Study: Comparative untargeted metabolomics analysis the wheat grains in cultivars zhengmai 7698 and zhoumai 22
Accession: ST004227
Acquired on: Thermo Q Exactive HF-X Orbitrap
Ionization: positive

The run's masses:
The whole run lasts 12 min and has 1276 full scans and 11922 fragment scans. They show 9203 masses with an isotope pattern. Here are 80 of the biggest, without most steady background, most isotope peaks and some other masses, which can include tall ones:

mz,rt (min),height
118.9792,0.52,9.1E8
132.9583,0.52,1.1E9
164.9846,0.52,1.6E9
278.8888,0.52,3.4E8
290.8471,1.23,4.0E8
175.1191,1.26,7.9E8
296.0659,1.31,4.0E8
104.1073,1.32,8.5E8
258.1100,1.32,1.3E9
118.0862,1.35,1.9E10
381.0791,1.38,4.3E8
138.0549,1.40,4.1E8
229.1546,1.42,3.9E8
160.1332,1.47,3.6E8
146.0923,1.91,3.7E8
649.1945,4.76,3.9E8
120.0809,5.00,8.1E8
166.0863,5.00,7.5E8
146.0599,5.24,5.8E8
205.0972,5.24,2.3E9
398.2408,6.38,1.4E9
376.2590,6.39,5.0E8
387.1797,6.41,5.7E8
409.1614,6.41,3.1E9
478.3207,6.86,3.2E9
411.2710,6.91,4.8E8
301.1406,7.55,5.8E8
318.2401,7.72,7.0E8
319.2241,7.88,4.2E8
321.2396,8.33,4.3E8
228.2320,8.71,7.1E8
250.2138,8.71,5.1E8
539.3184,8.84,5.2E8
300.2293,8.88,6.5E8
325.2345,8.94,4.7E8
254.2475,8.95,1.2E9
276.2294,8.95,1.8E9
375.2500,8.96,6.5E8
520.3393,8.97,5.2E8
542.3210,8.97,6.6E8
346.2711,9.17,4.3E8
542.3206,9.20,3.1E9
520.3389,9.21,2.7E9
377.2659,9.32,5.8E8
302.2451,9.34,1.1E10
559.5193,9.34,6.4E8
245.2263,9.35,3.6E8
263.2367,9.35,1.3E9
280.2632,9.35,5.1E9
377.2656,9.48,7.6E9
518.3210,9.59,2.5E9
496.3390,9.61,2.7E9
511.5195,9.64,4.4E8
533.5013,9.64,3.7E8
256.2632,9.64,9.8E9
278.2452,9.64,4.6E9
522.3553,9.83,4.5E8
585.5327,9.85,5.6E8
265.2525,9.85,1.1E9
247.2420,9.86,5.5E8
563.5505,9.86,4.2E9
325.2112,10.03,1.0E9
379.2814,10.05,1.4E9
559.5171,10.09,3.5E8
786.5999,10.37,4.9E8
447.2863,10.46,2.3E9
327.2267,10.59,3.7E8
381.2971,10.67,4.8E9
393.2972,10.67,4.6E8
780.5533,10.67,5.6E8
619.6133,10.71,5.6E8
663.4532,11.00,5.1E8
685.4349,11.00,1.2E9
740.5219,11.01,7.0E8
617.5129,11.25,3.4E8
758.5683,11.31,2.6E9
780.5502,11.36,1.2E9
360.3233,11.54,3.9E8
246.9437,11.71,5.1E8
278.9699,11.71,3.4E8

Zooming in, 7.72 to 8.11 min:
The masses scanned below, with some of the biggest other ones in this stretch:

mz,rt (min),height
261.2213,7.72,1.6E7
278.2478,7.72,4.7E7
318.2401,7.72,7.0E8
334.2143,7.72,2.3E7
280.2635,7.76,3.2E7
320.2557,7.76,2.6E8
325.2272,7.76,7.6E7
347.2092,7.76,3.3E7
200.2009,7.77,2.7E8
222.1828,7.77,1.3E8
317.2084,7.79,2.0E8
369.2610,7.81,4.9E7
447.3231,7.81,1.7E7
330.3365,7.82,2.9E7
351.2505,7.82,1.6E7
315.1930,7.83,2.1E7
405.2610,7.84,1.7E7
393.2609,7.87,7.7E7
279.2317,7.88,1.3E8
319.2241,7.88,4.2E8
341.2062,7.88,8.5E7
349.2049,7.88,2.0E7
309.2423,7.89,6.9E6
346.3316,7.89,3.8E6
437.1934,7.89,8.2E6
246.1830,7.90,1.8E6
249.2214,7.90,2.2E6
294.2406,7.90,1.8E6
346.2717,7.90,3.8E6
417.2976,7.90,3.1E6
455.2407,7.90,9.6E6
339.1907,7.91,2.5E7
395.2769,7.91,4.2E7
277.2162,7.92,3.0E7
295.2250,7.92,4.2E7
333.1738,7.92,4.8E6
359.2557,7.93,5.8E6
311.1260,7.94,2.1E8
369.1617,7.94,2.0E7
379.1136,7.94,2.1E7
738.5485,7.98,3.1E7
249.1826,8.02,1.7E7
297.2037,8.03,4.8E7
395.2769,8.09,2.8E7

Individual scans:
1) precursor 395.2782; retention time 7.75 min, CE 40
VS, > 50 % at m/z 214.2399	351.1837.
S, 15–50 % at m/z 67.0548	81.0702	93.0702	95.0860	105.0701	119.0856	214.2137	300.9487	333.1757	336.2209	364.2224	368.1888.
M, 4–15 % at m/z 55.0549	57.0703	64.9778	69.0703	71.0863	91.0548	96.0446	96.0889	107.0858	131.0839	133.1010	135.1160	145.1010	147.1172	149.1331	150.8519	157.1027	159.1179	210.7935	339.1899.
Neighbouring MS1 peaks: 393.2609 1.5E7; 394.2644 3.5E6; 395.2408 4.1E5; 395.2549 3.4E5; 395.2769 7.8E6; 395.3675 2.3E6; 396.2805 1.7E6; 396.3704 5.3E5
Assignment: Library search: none. No formula scored well. Fragments with one fitting formula: 159.1179 C12H15+, 149.1331 C11H17+, 147.1172 C11H15+, 145.1010 C11H13+, 133.1010 C10H13+, 119.0856 C9H11+, 107.0858 C8H11+, 105.0701 C8H9+, 96.0446 C5H6NO+, 95.0860 C7H11+, 93.0702 C7H9+, 91.0548 C7H7+, 81.0702 C6H9+, 71.0863 C5H11+, 69.0703 C5H9+, 67.0548 C5H7+, 57.0703 C4H9+, 55.0549 C4H7+.

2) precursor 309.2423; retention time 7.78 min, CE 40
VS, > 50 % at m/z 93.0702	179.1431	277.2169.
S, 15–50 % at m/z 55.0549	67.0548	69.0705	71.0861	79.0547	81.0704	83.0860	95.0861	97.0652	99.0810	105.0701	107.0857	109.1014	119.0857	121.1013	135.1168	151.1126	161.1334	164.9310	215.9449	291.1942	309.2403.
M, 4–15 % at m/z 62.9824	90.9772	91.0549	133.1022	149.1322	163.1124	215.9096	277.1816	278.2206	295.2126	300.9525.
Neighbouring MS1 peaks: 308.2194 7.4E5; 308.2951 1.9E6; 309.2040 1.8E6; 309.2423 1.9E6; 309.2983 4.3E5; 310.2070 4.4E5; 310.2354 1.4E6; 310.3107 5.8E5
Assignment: A weak lead: FA 18:3;O methyl ester, C19H32O3, [M+H]+. The spectrum may be mixed.
Peaks: 55.0549 C4H7+; 67.0548 C5H7+; 69.0705 C5H9+; 71.0861 C5H11+; 79.0547 C6H7+; 81.0704 C6H9+; 83.0860 C6H11+; 91.0549 C7H7+; 93.0702 C7H9+; 95.0861 C7H11+; 97.0652 C6H9O+; 99.0810 C6H11O+; 105.0701 C8H9+; 107.0857 C8H11+; 109.1014 C8H13+; 119.0857 C9H11+; 121.1013 C9H13+; 133.1022 C10H13+; 135.1168 C10H15+; 149.1322 C11H17+; 151.1126 C10H15O+; 161.1334 C12H17+; 163.1124 C11H15O+; 179.1431 C12H19O+; 277.2169 C18H29O2+ (loss of CH4O); 309.2403 precursor

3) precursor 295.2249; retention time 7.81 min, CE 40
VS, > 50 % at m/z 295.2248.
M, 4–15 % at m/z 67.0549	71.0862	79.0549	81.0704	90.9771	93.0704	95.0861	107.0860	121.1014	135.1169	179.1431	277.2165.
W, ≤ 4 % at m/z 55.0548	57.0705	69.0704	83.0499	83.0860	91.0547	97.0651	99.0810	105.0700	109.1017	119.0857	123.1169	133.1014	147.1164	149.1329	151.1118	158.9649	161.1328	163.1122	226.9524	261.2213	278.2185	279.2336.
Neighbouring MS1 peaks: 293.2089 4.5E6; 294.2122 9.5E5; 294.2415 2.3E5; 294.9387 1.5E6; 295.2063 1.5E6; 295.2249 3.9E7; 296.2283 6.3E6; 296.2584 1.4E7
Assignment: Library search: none. No formula scored well. Fragments with one fitting formula: 135.1169 C10H15+, 123.1169 C9H15+, 105.0700 C8H9+, 99.0810 C6H11O+, 95.0861 C7H11+, 93.0704 C7H9+, 91.0547 C7H7+, 83.0860 C6H11+, 83.0499 C5H7O+, 81.0704 C6H9+, 79.0549 C6H7+, 71.0862 C5H11+, 69.0704 C5H9+, 67.0549 C5H7+, 57.0705 C4H9+, 55.0548 C4H7+. Commonly read as 91.0547 (benzyl or tropylium), though other structures fit.

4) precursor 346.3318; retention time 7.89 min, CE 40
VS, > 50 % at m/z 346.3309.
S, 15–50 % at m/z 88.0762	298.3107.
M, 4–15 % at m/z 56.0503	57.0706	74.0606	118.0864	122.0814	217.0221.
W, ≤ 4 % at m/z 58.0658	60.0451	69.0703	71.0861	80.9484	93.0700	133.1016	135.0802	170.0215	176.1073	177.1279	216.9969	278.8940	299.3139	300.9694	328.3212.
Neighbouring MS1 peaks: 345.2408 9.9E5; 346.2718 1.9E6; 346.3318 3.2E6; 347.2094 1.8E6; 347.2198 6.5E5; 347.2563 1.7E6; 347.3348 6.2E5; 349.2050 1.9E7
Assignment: [M+H]+ of C20H43NO3; a weak lead is N,N-bis(2-hydroxyethyl)hexadecan-1-amine oxide, CCCCCCCCCCCCCCCC[N+]([O-])(CCO)CCO or something close to it.
Peaks: 56.0503 C3H6N+; 57.0706 C4H9+; 58.0658 C3H8N+; 60.0451 C2H6NO+; 69.0703 C5H9+; 71.0861 C5H11+; 74.0606 C3H8NO+; 88.0762 C4H10NO+; 93.0700 C7H9+; 118.0864 C5H12NO2+; 122.0814 C4H12NO3+; 133.1016 C10H13+; 298.3107 C19H40NO+ (loss of CH4O2); 328.3212 C20H42NO2+ (loss of H2O); 346.3309 precursor

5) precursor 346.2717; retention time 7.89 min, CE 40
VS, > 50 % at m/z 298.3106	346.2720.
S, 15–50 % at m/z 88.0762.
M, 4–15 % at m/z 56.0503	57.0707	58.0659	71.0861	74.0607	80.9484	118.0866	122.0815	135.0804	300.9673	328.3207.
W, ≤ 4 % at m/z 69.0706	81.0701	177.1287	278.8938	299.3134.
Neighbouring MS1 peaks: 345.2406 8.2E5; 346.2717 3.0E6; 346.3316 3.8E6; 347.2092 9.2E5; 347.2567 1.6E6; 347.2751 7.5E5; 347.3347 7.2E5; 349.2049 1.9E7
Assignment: Composition C20H37NNaO2+; not identified further. Class: Organonitrogen compounds. Another ion of the same compound would help confirm this. The spectrum may be mixed.
Peaks: 56.0503 C3H6N+; 57.0707 C4H9+; 58.0659 C3H8N+; 69.0706 C5H9+; 71.0861 C5H11+; 74.0607 C3H8NO+; 81.0701 C6H9+; 88.0762 C4H10NO+; 118.0866 C5H12NO2+; 135.0804 C9H11O+; 177.1287 C12H17O+; 346.2720 precursor

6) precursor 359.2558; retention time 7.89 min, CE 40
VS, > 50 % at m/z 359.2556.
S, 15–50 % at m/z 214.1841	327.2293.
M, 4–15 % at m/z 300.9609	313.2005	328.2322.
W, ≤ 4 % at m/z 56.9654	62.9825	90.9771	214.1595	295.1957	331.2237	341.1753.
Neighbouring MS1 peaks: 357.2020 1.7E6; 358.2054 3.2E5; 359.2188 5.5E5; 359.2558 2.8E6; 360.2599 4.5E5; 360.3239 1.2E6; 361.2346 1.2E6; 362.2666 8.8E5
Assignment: Composition C21H36NaO3+; not identified further. Another ion of the same compound would help confirm this.
Peaks: 327.2293 C20H32NaO2+ (loss of CH4O); 359.2556 precursor

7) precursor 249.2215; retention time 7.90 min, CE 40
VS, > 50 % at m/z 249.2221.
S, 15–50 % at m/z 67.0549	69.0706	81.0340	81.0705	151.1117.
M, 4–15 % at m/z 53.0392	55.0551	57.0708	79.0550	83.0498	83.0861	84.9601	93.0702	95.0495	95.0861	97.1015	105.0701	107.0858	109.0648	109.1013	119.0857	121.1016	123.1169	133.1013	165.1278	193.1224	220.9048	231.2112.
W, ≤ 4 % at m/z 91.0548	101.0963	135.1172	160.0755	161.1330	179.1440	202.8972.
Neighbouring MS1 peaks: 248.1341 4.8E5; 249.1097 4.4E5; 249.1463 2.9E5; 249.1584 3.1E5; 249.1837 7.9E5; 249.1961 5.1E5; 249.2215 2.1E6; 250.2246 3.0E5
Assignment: Composition C17H29O+; not identified further.
Peaks: 53.0392 C4H5+; 55.0551 C4H7+; 57.0708 C4H9+; 67.0549 C5H7+; 69.0706 C5H9+; 79.0550 C6H7+; 81.0340 C5H5O+; 81.0705 C6H9+; 83.0498 C5H7O+; 83.0861 C6H11+; 91.0548 C7H7+; 93.0702 C7H9+; 95.0495 C6H7O+; 95.0861 C7H11+; 97.1015 C7H13+; 101.0963 C6H13O+; 105.0701 C8H9+; 107.0858 C8H11+; 109.0648 C7H9O+; 109.1013 C8H13+; 119.0857 C9H11+; 121.1016 C9H13+; 123.1169 C9H15+; 133.1013 C10H13+; 135.1172 C10H15+; 151.1117 C10H15O+ (loss of C7H14); 161.1330 C12H17+ (loss of C5H12O); 165.1278 C11H17O+ (loss of C6H12); 179.1440 C12H19O+ (loss of C5H10); 231.2112 C17H27+ (loss of H2O); 249.2221 precursor

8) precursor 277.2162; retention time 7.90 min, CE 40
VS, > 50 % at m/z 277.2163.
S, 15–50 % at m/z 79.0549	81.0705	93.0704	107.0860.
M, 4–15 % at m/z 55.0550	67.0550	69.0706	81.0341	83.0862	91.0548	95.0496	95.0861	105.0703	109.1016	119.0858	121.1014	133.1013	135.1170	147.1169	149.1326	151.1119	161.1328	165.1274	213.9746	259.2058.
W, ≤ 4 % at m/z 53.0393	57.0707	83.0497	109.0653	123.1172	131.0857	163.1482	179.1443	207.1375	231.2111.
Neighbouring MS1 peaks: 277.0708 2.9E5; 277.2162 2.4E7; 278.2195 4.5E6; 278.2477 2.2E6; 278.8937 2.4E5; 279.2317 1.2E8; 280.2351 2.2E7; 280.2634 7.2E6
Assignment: Composition C18H29O2+; not identified further.
Peaks: 53.0393 C4H5+; 55.0550 C4H7+; 57.0707 C4H9+; 67.0550 C5H7+; 69.0706 C5H9+; 79.0549 C6H7+; 81.0341 C5H5O+; 81.0705 C6H9+; 83.0497 C5H7O+; 83.0862 C6H11+; 91.0548 C7H7+; 93.0704 C7H9+; 95.0496 C6H7O+; 95.0861 C7H11+; 105.0703 C8H9+; 107.0860 C8H11+; 109.0653 C7H9O+; 109.1016 C8H13+; 119.0858 C9H11+; 121.1014 C9H13+; 123.1172 C9H15+; 131.0857 C10H11+; 133.1013 C10H13+; 135.1170 C10H15+; 147.1169 C11H15+; 149.1326 C11H17+; 151.1119 C10H15O+; 161.1328 C12H17+; 163.1482 C12H19+; 165.1274 C11H17O+; 179.1443 C12H19O+ (loss of C6H10O); 231.2111 C17H27+ (loss of CH2O2); 259.2058 C18H27O+ (loss of H2O); 277.2163 precursor

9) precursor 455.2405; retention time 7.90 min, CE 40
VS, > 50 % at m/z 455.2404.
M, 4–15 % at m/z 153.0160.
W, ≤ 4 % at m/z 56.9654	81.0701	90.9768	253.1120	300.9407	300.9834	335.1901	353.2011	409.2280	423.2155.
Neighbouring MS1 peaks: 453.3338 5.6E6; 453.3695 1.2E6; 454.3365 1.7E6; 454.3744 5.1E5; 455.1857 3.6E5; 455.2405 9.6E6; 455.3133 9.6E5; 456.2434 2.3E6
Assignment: Tentative composition C25H36NaO6+.

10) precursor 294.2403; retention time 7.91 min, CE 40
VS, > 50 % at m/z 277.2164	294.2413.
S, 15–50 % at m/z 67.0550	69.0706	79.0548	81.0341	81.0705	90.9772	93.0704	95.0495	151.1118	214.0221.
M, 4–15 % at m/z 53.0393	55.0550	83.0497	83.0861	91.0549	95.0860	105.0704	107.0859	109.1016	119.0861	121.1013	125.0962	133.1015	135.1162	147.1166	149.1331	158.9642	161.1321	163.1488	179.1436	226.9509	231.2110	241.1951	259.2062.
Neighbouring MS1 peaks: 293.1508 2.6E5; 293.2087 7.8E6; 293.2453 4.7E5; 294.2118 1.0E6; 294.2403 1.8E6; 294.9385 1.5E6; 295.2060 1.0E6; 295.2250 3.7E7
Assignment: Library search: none. No formula scored well. Fragments with one fitting formula: 93.0704 C7H9+, 91.0549 C7H7+, 83.0861 C6H11+, 83.0497 C5H7O+, 81.0705 C6H9+, 81.0341 C5H5O+, 79.0548 C6H7+, 69.0706 C5H9+, 67.0550 C5H7+, 55.0550 C4H7+. The spectrum may be mixed.

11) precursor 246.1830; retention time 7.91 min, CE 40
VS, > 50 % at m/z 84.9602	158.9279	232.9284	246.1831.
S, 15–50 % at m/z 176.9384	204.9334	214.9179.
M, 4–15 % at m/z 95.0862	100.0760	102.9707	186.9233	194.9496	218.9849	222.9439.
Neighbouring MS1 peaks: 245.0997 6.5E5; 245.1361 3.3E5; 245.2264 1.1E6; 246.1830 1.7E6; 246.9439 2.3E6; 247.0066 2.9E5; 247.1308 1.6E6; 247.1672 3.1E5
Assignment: Reads as inorganic or metal-containing ion.

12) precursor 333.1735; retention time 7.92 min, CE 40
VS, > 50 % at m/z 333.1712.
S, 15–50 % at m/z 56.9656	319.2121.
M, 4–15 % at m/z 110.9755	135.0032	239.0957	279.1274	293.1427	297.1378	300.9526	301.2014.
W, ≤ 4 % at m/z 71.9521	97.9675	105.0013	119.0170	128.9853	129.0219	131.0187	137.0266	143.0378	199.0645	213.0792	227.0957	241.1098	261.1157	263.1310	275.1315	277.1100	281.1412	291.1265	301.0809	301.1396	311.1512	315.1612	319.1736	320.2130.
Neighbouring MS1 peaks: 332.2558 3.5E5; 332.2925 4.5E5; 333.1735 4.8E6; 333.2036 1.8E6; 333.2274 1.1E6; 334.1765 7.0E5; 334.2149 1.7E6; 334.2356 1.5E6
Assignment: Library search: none. No formula scored well. Neutral losses: C3H6 to 291.1265.

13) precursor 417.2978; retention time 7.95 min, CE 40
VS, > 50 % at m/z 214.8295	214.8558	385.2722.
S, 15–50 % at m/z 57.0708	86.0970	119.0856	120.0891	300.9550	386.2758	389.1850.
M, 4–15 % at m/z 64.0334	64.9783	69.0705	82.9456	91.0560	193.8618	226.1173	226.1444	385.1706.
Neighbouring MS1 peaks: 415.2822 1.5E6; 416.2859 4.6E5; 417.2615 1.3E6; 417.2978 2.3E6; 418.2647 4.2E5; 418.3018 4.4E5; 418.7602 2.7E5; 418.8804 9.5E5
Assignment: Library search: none. No formula scored well. Neutral losses: CH4O to 385.2722. Fragments with one fitting formula: 119.0856 C9H11+, 86.0970 C5H12N+, 69.0705 C5H9+. Commonly read as 86.0970 (leucine or isoleucine immonium), though other structures fit.

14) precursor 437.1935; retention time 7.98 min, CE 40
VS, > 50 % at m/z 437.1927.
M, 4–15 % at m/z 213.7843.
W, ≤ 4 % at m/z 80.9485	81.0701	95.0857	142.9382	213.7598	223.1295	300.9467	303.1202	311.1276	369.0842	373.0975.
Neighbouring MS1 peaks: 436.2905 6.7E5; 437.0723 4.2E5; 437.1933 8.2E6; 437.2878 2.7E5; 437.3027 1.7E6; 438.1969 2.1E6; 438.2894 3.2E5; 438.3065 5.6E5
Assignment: Tentative composition C24H30NaO6+.

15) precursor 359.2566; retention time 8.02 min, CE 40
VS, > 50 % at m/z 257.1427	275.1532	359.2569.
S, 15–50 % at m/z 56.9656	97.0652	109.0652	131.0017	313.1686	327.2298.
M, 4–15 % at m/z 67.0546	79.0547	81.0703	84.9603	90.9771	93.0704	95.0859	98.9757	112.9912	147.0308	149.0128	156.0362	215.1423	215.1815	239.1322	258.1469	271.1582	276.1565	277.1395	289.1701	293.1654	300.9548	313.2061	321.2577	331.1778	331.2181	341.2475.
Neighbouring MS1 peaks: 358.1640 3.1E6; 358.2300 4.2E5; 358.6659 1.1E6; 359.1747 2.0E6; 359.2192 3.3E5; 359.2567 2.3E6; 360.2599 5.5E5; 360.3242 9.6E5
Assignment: Tentative composition C21H36NaO3+. Another ion of the same compound would help confirm this. The spectrum may be mixed.

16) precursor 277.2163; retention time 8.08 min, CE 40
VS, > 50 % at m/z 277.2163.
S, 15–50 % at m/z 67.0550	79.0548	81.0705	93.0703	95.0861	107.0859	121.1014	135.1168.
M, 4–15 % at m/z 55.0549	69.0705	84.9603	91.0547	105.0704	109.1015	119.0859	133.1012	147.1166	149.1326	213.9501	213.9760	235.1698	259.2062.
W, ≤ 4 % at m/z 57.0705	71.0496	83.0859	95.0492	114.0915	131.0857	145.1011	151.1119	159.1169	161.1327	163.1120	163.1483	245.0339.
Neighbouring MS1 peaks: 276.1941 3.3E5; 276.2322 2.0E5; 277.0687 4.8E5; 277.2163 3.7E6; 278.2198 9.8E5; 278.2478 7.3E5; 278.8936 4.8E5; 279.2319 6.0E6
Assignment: Composition C18H29O2+; not identified further.
Peaks: 55.0549 C4H7+; 57.0705 C4H9+; 67.0550 C5H7+; 69.0705 C5H9+; 71.0496 C4H7O+; 79.0548 C6H7+; 81.0705 C6H9+; 83.0859 C6H11+; 91.0547 C7H7+; 93.0703 C7H9+; 95.0492 C6H7O+; 95.0861 C7H11+; 105.0704 C8H9+; 107.0859 C8H11+; 109.1015 C8H13+; 119.0859 C9H11+; 121.1014 C9H13+; 131.0857 C10H11+; 133.1012 C10H13+; 135.1168 C10H15+; 145.1011 C11H13+; 147.1166 C11H15+; 149.1326 C11H17+; 151.1119 C10H15O+; 159.1169 C12H15+; 161.1327 C12H17+; 163.1120 C11H15O+; 163.1483 C12H19+; 235.1698 C15H23O2+ (loss of C3H6); 259.2062 C18H27O+ (loss of H2O); 277.2163 precursor

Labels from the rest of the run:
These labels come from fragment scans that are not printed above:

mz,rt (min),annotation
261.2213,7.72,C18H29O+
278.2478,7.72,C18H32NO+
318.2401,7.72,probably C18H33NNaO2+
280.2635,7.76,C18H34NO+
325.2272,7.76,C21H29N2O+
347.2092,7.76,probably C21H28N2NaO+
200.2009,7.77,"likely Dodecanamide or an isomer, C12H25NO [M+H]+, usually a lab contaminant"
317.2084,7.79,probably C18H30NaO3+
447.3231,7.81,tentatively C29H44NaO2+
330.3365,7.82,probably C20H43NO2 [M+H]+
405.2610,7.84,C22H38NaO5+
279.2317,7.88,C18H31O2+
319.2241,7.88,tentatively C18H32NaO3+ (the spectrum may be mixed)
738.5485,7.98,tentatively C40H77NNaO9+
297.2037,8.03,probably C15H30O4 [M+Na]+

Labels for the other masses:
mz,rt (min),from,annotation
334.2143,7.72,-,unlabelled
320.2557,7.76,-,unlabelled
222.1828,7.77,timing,"probably [M+Na]+ of the molecule that gives 200.2009 (likely Dodecanamide or an isomer), usually a lab contaminant"
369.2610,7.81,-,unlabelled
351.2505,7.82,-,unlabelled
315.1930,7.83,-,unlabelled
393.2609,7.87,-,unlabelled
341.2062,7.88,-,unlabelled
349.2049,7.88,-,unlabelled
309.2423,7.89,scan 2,"tentatively FA 18:3;O methyl ester, C19H32O3 [M+H]+ (the spectrum may be mixed)"
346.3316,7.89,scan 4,"tentatively N,N-bis(2-hydroxyethyl)hexadecan-1-amine oxide or an isomer, C20H43NO3 [M+H]+, usually a lab contaminant"
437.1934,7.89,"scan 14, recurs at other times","tentatively C24H30NaO6+ (perhaps background, or a peak's tail)"
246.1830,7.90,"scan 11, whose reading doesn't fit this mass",unlabelled
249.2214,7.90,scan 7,C17H29O+
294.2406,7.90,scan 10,unlabelled
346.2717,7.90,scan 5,probably C20H37NNaO2+ (the spectrum may be mixed)
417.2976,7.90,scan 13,unlabelled
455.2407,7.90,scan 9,tentatively C25H36NaO6+
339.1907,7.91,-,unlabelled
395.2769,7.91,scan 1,unlabelled
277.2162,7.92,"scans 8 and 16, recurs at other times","C18H29O2+ (perhaps background, or a peak's tail)"
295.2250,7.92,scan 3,unlabelled
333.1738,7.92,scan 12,unlabelled
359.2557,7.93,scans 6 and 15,probably C21H36NaO3+
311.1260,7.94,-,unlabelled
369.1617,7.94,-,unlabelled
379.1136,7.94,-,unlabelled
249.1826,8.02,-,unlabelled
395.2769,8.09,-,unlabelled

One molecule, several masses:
- At 7.77 min, 2 masses probably come from one molecule, likely Dodecanamide or an isomer (C12H25NO), usually a lab contaminant: 200.2009 [M+H]+ and 222.1828 [M+Na]+.